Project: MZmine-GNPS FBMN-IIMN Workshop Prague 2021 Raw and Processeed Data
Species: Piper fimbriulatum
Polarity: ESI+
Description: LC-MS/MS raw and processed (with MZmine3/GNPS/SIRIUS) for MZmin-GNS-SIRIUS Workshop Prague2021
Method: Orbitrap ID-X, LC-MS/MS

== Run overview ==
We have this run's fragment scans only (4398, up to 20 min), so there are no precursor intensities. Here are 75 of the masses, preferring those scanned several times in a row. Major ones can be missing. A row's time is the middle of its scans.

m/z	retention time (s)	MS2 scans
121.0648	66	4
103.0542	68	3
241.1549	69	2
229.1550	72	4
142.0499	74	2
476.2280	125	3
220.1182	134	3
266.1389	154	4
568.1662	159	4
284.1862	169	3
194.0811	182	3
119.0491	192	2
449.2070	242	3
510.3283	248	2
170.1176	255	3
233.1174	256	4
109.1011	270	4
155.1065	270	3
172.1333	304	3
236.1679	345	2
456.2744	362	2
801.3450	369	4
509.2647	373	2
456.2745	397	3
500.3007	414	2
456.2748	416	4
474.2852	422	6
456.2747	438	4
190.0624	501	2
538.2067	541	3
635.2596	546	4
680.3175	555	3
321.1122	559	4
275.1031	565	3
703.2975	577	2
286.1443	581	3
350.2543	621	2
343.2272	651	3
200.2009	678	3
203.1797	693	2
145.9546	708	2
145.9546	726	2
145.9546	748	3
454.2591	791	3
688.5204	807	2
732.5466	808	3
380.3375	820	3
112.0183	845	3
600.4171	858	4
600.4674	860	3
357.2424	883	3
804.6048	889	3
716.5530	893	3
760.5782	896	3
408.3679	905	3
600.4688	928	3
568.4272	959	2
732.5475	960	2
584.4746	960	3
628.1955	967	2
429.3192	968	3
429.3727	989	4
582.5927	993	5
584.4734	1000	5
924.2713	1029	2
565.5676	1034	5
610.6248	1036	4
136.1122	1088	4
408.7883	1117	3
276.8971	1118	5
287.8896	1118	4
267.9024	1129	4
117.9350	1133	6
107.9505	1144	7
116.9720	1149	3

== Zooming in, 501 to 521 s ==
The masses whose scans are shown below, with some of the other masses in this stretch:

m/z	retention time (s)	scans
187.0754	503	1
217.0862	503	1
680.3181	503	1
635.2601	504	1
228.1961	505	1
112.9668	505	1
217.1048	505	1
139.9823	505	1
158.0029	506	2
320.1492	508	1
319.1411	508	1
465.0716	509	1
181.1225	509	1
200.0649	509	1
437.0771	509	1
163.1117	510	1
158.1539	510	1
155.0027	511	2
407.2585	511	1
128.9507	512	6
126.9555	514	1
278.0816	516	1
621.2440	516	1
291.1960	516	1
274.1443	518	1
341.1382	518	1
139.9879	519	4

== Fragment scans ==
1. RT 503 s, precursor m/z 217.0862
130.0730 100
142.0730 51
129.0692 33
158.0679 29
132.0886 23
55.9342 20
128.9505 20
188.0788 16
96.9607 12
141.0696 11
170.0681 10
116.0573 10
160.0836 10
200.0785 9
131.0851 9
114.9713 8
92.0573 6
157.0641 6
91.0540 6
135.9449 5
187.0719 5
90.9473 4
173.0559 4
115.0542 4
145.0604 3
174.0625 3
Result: Assigned product ions: 141.0696 C11H9+, 131.0851 C10H11+, 129.0692 C10H9+. Ion formula probably C13H13O3+. Some main peaks are unassigned, so the spectrum may be mixed.

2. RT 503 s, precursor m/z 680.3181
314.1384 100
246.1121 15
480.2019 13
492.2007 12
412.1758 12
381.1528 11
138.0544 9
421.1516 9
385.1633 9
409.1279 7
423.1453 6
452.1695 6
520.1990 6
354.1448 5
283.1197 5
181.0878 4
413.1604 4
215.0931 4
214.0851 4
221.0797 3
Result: Small ions: 138.0544 C7H8NO2+. Tentative formulas, best first: C36H46N3O10+ 0.08. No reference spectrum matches.

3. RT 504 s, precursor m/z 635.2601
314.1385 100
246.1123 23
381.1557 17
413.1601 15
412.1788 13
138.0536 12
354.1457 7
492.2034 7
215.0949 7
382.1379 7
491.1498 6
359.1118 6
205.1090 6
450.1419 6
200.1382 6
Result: [2M+H]+ of C17H19NO5; best candidate, uncertain: Piperlongumine, COc1cc(C=CC(=O)N2CCC=CC2=O)cc(OC)c1OC. This ion alone may not settle the call. Estimated probability 0.51.

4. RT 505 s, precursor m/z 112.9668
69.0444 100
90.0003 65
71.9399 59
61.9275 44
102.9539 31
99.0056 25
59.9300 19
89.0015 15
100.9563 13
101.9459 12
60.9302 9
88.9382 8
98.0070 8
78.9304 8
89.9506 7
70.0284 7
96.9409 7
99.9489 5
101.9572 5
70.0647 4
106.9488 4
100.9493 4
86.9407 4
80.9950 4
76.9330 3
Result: Likely inorganic or metal-containing ion. Estimated probability 0.80.

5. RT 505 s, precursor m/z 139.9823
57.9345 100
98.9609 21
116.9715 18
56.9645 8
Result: Likely inorganic or metal-containing ion. Estimated probability 0.80.

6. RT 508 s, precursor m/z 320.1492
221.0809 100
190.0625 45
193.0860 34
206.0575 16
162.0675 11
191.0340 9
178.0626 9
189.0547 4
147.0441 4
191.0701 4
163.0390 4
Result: Assigned product ions: 221.0809 C12H13O4+, 193.0860 C11H13O3+, 189.0547 C11H9O3+. [M+H]+, C17H21NO5, C(=Cc1cc(OC)c(OC)c(OC)c1)C(=O)N1CCCCC1=O, Dihydropiplartine [level 2]

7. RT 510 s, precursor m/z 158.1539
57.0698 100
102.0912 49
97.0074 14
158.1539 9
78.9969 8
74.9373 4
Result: Assigned ions: 102.0912 C5H12NO+, 57.0698 C4H9+. C9H20NO+; most likely C9H19NO as [M+H]+. No structure assigned. Estimated probability 0.92.

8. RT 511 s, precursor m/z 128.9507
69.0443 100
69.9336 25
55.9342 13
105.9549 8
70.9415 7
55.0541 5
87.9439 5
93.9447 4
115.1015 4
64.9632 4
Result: No confident formula. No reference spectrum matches.

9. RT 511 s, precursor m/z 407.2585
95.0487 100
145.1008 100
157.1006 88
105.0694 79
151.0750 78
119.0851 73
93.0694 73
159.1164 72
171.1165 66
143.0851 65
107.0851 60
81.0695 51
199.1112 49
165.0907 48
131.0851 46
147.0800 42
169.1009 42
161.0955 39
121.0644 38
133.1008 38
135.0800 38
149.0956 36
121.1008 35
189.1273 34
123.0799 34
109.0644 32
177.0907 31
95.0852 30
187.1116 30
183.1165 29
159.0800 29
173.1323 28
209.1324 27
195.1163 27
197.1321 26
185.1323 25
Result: Peaks explained: 157.1006 C12H13+, 145.1008 C11H13+, 105.0694 C8H9+, 95.0487 C6H7O+. Ion formula probably C27H35O3+. Estimated probability 0.84.

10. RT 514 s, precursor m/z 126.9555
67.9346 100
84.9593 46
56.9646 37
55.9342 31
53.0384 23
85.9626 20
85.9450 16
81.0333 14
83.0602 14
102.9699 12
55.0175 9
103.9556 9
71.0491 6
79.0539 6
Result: Likely inorganic or metal-containing ion. Estimated probability 0.80.

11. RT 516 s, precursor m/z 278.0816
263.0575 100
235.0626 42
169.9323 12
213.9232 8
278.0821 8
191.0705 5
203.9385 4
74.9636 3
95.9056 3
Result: Ion formula probably C17H12NO3+. Estimated probability 0.84.
Chance of each structure for C17H11NO3 [M+H]+:
0.22 COc1cccc2c1C(=O)c1cccc3cc(=O)[nH]c-2c13
0.03 COc1cccc2c(=O)c3c(=O)ccc4c[nH]cc(c12)c43
0.75 other

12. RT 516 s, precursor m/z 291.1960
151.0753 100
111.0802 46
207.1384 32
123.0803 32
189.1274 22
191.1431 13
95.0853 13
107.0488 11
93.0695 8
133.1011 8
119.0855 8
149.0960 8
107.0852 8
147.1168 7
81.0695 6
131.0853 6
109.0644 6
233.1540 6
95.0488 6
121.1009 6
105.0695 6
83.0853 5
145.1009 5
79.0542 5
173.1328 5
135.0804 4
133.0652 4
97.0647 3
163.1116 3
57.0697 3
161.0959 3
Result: Composition C18H27O3+; not identified further. Estimated probability 0.97.

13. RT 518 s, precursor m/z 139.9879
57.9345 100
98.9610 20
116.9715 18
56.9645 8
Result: Likely inorganic or metal-containing ion. Estimated probability 0.80.

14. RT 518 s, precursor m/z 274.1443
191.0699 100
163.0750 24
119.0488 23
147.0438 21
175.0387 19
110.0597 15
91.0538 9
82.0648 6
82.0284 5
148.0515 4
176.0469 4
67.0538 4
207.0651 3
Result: Peaks explained: 191.0699 C11H11O3+, 163.0750 C10H11O2+. C16H20NO3+; most likely C16H19NO3 as [M+H]+. No structure assigned. Estimated probability 0.96. Class: Cinnamic acids and derivatives.
Chance of each structure for C16H19NO3 [M+H]+:
0.19 COc1ccc(C=CC(=O)N2CC=CCC2)cc1OC (in silico)
0.81 other

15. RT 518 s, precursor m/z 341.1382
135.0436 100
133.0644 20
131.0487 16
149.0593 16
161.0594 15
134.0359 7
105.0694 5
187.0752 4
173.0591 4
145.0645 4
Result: Assigned ions: 135.0436 C8H7O2+, 133.0644 C9H9O+, 131.0487 C9H7O+. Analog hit: Knemolic acid B | O=C(O)c1c(O)cccc1CCCCCCc1ccc2c(c1)OCO2 | [M+H-H2O]+ | delta +15.9949 | +O. (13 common, 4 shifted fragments) Ion formula C20H21O5+. Likely change: an extra oxygen (hydroxylated or oxidized form). The scaffold is a hypothesis.

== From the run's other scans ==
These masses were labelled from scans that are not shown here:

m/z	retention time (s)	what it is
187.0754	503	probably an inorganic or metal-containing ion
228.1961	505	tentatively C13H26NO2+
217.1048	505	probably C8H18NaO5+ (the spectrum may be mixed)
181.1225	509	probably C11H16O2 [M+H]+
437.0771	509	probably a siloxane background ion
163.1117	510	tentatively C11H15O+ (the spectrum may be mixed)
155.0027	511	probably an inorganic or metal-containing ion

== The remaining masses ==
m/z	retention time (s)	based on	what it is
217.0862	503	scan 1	tentatively C13H13O3+ (the spectrum may be mixed)
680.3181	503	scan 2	unknown
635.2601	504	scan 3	tentatively Piperlongumine, C17H19NO5 [2M+H]+
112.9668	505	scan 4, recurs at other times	probably an inorganic or metal-containing ion (perhaps background, or a peak's tail)
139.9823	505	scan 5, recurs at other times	probably an inorganic or metal-containing ion (perhaps background, or a peak's tail)
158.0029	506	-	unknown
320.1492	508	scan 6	putatively Dihydropiplartine, C17H21NO5 [M+H]+
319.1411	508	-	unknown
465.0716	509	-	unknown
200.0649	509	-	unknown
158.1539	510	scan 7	probably C9H19NO [M+H]+
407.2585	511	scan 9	tentatively C27H35O3+
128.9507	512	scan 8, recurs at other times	unknown (perhaps background, or a peak's tail)
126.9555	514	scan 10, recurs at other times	probably an inorganic or metal-containing ion (perhaps background, or a peak's tail)
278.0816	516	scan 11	tentatively C17H12NO3+
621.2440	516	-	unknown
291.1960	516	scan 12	C18H27O3+
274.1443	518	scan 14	probably C16H19NO3 [M+H]+
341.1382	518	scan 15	C20H21O5+
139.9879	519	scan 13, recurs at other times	probably an inorganic or metal-containing ion (perhaps background, or a peak's tail)